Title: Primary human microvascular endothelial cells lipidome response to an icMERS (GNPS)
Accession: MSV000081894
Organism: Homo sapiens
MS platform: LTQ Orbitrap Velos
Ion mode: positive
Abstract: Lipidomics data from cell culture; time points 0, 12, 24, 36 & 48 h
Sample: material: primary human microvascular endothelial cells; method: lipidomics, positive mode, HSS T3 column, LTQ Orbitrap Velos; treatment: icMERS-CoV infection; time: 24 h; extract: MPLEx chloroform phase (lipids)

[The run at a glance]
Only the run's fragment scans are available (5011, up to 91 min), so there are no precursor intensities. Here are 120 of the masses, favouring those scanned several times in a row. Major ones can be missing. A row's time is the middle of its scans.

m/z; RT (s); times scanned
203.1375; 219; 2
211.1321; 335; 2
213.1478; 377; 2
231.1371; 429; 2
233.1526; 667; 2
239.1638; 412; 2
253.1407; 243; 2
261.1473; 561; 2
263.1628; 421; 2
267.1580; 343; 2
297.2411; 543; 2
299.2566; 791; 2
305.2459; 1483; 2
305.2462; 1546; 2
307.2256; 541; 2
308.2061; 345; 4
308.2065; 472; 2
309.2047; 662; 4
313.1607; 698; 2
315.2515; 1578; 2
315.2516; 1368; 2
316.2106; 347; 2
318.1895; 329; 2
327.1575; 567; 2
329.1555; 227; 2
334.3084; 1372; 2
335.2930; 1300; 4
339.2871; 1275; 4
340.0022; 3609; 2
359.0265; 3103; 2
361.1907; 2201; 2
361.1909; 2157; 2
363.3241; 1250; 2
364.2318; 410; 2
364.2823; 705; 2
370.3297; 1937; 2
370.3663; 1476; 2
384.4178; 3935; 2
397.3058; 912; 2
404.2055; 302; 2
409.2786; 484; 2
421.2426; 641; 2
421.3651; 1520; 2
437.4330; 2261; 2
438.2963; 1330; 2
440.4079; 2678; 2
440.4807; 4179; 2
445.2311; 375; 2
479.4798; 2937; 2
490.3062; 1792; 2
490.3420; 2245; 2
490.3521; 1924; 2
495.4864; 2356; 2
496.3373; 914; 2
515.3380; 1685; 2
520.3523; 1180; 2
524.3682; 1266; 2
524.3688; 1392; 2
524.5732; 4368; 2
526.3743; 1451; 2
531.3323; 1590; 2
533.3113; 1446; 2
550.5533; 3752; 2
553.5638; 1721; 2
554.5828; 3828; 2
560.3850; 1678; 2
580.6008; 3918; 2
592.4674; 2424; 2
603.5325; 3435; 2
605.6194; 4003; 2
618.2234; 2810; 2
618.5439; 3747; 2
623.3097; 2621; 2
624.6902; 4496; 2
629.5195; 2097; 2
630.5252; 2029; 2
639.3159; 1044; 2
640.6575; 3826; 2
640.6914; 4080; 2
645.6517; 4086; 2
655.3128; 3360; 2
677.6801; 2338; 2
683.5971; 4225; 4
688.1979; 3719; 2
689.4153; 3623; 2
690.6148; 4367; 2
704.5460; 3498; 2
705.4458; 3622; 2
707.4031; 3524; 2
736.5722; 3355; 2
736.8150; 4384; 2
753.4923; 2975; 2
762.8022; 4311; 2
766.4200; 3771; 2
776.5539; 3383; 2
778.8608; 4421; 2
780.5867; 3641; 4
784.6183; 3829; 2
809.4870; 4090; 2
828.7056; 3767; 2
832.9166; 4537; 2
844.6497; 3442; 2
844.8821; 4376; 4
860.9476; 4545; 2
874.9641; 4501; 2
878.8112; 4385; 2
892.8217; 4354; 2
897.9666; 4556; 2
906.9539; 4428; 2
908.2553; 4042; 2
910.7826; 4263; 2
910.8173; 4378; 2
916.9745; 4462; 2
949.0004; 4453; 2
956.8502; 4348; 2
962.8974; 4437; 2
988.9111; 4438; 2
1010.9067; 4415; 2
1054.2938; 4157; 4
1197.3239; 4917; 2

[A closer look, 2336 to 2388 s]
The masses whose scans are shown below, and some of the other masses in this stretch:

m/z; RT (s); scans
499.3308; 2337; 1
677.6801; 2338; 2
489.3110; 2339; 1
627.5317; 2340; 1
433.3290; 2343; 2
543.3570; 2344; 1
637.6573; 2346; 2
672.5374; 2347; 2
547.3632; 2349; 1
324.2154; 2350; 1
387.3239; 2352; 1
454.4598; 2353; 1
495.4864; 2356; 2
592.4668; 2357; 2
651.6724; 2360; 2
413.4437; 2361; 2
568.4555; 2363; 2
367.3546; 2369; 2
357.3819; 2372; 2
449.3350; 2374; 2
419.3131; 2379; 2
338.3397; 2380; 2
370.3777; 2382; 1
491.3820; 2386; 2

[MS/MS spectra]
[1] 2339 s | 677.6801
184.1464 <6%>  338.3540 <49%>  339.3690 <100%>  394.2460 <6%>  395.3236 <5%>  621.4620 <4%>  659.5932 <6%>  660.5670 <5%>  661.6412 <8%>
Ion formula probably C44H87N2O2+. What was isolated is the M+2 isotope of that ion.

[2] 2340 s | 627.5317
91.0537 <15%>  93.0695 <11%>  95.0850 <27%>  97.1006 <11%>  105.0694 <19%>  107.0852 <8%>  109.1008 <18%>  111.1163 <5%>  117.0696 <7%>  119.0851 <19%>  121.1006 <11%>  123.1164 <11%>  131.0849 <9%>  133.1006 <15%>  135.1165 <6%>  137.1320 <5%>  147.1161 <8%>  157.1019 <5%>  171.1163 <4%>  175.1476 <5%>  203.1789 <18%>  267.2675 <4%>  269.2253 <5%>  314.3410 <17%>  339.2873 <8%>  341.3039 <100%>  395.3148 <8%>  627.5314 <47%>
Likely formula C41H72O5 ([M+H-H2O]+, ion C41H71O4+). (p = 0.95). Class: Glycerolipids.
Peak assignments:
91.0537 C7H7+
93.0695 C7H9+
95.0850 C7H11+
97.1006 C7H13+
105.0694 C8H9+
107.0852 C8H11+
109.1008 C8H13+
111.1163 C8H15+
117.0696 C9H9+
119.0851 C9H11+
121.1006 C9H13+
123.1164 C9H15+
131.0849 C10H11+
133.1006 C10H13+
135.1165 C10H15+
137.1320 C10H17+
147.1161 C11H15+
171.1163 C13H15+
175.1476 C13H19+
203.1789 C15H23+
267.2675 C18H35O+
269.2253 C20H29+
339.2873 C21H39O3+
341.3039 C21H41O3+
395.3148 C24H43O4+
627.5314 precursor

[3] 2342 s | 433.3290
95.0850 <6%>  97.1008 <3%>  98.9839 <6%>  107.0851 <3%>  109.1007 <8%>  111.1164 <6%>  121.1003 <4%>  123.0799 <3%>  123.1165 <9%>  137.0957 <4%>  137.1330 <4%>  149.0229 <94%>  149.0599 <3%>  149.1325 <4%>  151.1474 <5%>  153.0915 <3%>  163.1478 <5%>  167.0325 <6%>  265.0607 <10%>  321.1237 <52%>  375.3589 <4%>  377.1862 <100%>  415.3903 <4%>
Likely formula C27H44O4 ([M+H]+, ion C27H45O4+). Much of the strong signal is not assigned to this ion.

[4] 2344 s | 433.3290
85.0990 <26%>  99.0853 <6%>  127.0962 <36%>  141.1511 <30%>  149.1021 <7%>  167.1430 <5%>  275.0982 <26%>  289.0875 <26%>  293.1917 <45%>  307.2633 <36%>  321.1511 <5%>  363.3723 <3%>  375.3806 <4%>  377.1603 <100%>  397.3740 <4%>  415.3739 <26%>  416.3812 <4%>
Ion formula probably C27H45O4+. Much of the strong signal is not assigned to this ion.

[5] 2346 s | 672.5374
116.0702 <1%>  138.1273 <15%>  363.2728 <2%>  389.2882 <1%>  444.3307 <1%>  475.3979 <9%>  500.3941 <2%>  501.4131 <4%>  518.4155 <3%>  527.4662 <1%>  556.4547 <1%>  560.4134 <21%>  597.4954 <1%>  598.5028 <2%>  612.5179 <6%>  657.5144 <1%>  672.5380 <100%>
Ion formula probably C38H74NO8+. This scan alone may not settle the call. (p = 0.74).
Peak assignments:
116.0702 C5H10NO2+
138.1273 C9H16N+
363.2728 C19H39O6+
389.2882 C21H41O6+
475.3979 C27H55O6+ (C11H19NO2 lost)
500.3941 C28H54NO6+ (C10H20O2 lost)
501.4131 C29H57O6+ (C9H17NO2 lost)
527.4662 C32H63O5+ (C6H11NO3 lost)
556.4547 C32H62NO6+ (C6H12O2 lost)
560.4134 C30H58NO8+ (C8H16 lost)
598.5028 C35H68NO6+ (C3H6O2 lost)
612.5179 C36H70NO6+ (C2H4O2 lost)
672.5380 precursor

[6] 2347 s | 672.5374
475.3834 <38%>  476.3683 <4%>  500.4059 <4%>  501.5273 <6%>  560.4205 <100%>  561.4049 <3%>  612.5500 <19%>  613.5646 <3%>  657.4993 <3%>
Ion formula probably C38H74NO8+. This scan alone may not settle the call.

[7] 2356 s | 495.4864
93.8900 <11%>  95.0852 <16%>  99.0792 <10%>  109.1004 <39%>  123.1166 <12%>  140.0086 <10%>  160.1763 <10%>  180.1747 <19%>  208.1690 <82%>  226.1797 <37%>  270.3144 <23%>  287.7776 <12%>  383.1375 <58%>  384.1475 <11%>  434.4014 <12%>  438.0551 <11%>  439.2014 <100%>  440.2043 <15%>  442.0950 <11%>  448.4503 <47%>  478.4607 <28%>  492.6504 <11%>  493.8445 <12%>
Ion formula C31H63N2O2+; adduct and structure open. (p = 0.98).
Peak assignments:
95.0852 C7H11+
99.0792 C6H11O+
109.1004 C8H13+
123.1166 C9H15+
180.1747 C12H22N+
208.1690 C13H22NO+
226.1797 C13H24NO2+
270.3144 C18H40N+
448.4503 C30H58NO+ (CH5NO lost)
478.4607 C31H60NO2+ (NH3 lost)

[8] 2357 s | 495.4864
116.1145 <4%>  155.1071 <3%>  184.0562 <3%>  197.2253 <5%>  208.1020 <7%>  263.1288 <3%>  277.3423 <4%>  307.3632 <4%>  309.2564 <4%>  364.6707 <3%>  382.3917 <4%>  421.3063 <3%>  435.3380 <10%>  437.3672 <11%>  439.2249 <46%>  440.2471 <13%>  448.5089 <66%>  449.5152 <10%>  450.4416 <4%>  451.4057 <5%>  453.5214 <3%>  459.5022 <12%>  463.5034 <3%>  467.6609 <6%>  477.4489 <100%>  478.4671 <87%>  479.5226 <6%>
Ion formula C31H63N2O2+; adduct and structure open. This scan alone may not settle the call. Much of the strong signal is not assigned to this ion.

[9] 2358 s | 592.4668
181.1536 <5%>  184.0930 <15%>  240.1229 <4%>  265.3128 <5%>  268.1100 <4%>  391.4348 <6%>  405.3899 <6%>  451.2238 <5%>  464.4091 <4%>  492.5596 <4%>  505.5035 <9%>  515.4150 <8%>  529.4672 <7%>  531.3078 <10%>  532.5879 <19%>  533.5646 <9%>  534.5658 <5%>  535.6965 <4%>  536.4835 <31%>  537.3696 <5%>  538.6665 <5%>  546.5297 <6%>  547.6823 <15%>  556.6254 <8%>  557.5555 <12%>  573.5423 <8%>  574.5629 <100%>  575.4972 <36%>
Ion formula C32H67NO6P+; adduct and structure open. This scan alone may not settle the call.

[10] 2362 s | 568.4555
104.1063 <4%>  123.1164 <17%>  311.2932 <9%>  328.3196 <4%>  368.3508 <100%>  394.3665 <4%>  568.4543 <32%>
Likely formula C33H61NO6 ([M+H]+, ion C33H62NO6+). (p = 0.82).
Peak assignments:
104.1063 C5H14NO+
123.1164 C9H15+
311.2932 C20H39O2+
368.3508 C23H46NO2+
394.3665 C25H48NO2+ (C8H14O4 lost)
568.4543 precursor
Candidates for C33H61NO6 [M+H]+, with the chance of each:
CCCCCCCCCCCCCCCCCC(=O)OCCN1C(C)(C)CC(OC(=O)CCC(=O)O)CC1(C)C (in silico), p=21%
other, p=79%

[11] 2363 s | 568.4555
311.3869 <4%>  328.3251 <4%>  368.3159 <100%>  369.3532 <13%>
Likely formula C33H61NO6 ([M+H]+, ion C33H62NO6+). This scan alone may not settle the call. (p = 0.79).
Peak assignments:
368.3159 C22H42NO3+
Candidates for C33H61NO6 [M+H]+, with the chance of each:
CCCCCCCCCCCCCCCCCC(=O)OCCN1C(C)(C)CC(OC(=O)CCC(=O)O)CC1(C)C (in silico), p=15%
other, p=85%

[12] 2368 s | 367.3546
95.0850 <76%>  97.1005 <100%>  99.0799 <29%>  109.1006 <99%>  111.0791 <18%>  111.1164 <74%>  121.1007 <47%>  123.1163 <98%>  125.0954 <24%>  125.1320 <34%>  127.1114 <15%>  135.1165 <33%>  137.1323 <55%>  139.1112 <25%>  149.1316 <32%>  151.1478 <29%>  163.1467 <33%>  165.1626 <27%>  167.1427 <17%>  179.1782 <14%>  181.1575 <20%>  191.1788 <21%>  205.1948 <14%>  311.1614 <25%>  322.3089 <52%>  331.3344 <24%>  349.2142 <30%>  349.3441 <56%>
Likely formula C24H46O2 ([M+H]+, ion C24H47O2+). (p = 0.83).
Peak assignments:
95.0850 C7H11+
97.1005 C7H13+
99.0799 C6H11O+
109.1006 C8H13+
111.0791 C7H11O+
111.1164 C8H15+
121.1007 C9H13+
123.1163 C9H15+
125.0954 C8H13O+
125.1320 C9H17+
127.1114 C8H15O+
135.1165 C10H15+
137.1323 C10H17+
139.1112 C9H15O+
149.1316 C11H17+
151.1478 C11H19+
163.1467 C12H19+
165.1626 C12H21+
167.1427 C11H19O+
179.1782 C13H23+ (C11H24O2 lost)
181.1575 C12H21O+ (C12H26O lost)
191.1788 C14H23+
331.3344 C24H43+ (2 H2O lost)
349.3441 C24H45O+ (H2O lost)

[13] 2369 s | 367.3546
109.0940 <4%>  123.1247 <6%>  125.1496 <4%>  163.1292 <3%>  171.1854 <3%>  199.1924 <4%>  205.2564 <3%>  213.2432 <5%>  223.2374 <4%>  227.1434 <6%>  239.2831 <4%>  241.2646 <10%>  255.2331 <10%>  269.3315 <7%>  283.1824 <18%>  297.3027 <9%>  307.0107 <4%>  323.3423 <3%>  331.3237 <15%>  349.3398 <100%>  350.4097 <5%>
Ion formula C24H47O2+; adduct and structure open. This scan alone may not settle the call.

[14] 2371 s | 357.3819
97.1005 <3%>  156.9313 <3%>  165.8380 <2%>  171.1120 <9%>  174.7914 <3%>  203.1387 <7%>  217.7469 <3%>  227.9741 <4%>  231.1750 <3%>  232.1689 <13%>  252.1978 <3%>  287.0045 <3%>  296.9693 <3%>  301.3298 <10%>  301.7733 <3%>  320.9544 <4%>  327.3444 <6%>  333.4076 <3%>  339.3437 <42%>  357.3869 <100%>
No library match. No confident formula. By mass alone: 97.1005 C7H13+.

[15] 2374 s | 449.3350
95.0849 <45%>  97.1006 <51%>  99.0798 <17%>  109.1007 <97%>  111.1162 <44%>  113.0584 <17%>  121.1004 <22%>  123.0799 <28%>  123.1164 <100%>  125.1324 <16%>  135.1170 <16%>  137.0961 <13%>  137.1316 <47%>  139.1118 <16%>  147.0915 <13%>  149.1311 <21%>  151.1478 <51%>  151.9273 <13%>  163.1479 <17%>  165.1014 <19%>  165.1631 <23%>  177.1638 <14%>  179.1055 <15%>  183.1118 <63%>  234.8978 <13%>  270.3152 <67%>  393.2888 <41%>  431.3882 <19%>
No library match. Candidate ion formulas, none certain: C26H45N2O4+ 0.77. The first would be C26H44N2O4 as [M+H]+. Assuming C26H45N2O4+: fragments: 270.3152 C18H40N+, 183.1118 C9H15N2O2+, 179.1055 C11H15O2+, 177.1638 C13H21+, 165.1631 C12H21+, 165.1014 C9H13N2O+, 163.1479 C12H19+, 151.1478 C11H19+, 149.1311 C11H17+, 147.0915 C9H11N2+, 139.1118 C9H15O+, 137.1316 C10H17+, 137.0961 C9H13O+, 135.1170 C10H15+, 125.1324 C9H17+, 123.1164 C9H15+, 123.0799 C8H11O+, 121.1004 C9H13+, 113.0584 C6H9O2+, 111.1162 C8H15+, 109.1007 C8H13+, 99.0798 C6H11O+, 97.1006 C7H13+, 95.0849 C7H11+.

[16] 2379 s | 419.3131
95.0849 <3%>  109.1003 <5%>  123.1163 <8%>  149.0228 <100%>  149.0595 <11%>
[M+H]+ of C26H42O4; a weak lead is Diisononyl phthalate, CC(C)CCCCCCOC(=O)c1ccccc1C(=O)OCCCCCCC(C)C or something close to it. (p = 0.59). Class: Benzene and substituted derivatives.
Peak assignments:
109.1003 C8H13+
123.1163 C9H15+
149.0228 C8H5O3+
149.0595 C9H9O2+

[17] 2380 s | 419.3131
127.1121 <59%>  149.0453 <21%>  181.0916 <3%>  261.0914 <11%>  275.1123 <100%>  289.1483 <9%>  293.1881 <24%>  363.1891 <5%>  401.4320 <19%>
Ion formula C26H43O4+; adduct and structure open. This scan alone may not settle the call. Much of the strong signal is not assigned to this ion.

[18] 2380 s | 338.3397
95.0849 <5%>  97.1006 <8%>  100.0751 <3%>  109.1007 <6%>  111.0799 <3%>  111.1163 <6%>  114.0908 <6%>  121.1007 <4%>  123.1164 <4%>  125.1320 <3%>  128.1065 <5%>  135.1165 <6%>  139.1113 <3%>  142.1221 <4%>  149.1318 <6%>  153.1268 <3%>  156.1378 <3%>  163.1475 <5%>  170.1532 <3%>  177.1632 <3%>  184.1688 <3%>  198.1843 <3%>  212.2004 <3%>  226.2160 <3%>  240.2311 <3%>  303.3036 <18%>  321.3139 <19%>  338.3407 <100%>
Lipid FA 22:1 amide (C22H43NO, [M+H]+), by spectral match. Class: fatty acid amide.
Peak assignments:
97.1006 C7H13+
109.1007 C8H13+
111.1163 C8H15+
114.0908 C6H12NO+
121.1007 C9H13+
123.1164 C9H15+
125.1320 C9H17+
128.1065 C7H14NO+
135.1165 C10H15+
139.1113 C9H15O+ (C13H29N lost)
142.1221 C8H16NO+ (C14H28 lost)
149.1318 C11H17+
153.1268 C10H17O+ (C12H27N lost)
156.1378 C9H18NO+ (C13H26 lost)
163.1475 C12H19+
170.1532 C10H20NO+ (C12H24 lost)
177.1632 C13H21+
184.1688 C11H22NO+ (C11H22 lost)
198.1843 C12H24NO+ (C10H20 lost)
212.2004 C13H26NO+ (C9H18 lost)
226.2160 C14H28NO+ (C8H16 lost)
240.2311 C15H30NO+ (C7H14 lost)
303.3036 C22H39+ (H2O + NH3 lost)
321.3139 C22H41O+ (NH3 lost)
338.3407 precursor

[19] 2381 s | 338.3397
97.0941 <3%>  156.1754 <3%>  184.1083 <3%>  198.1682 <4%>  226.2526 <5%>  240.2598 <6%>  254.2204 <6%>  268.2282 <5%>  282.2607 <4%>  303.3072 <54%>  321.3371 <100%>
Ion formula probably C22H44NO+. (p = 0.68).
Peak assignments:
226.2526 C15H32N+ (C7H12O lost)

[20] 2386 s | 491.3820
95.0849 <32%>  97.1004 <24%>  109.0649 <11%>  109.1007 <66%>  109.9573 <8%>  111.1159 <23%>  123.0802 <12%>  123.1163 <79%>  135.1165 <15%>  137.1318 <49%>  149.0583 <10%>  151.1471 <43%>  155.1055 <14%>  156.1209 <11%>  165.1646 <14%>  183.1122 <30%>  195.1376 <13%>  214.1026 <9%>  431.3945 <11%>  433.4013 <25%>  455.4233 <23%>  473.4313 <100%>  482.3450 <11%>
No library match. No confident formula. By mass alone: 151.1471 C11H19+, 137.1318 C10H17+, 135.1165 C10H15+, 123.1163 C9H15+, 123.0802 C8H11O+, 111.1159 C8H15+, 109.1007 C8H13+, 109.0649 C7H9O+, 97.1004 C7H13+, 95.0849 C7H11+.

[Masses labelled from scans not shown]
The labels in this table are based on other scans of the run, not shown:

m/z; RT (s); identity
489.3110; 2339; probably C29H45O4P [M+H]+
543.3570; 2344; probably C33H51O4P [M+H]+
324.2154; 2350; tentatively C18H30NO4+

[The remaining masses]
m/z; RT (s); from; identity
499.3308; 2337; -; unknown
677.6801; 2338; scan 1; perhaps an isotope peak of C44H87N2O2+
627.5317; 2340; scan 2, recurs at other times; probably C41H72O5 [M+H-H2O]+ (perhaps background, or a peak's tail)
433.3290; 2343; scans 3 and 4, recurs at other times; probably C27H44O4 [M+H]+ (the spectrum may be mixed) (perhaps background, or a peak's tail)
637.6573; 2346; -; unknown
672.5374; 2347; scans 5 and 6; tentatively C38H74NO8+
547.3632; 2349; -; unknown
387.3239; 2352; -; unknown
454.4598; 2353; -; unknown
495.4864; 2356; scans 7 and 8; C31H63N2O2+
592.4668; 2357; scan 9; probably C32H67NO6P+
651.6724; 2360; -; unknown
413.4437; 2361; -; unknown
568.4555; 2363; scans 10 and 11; probably C33H61NO6 [M+H]+
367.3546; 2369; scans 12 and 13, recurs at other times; probably C24H46O2 [M+H]+ (perhaps background, or a peak's tail)
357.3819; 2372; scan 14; unknown
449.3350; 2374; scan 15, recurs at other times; unknown (perhaps background, or a peak's tail)
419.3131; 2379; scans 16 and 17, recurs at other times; tentatively Diisononyl phthalate or an isomer, C26H42O4 [M+H]+, usually a lab contaminant (perhaps background, or a peak's tail)
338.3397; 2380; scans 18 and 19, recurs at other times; putatively FA 22:1 amide, C22H43NO [M+H]+, usually a lab contaminant (perhaps background, or a peak's tail)
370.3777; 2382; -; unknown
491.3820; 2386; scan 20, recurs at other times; unknown (perhaps background, or a peak's tail)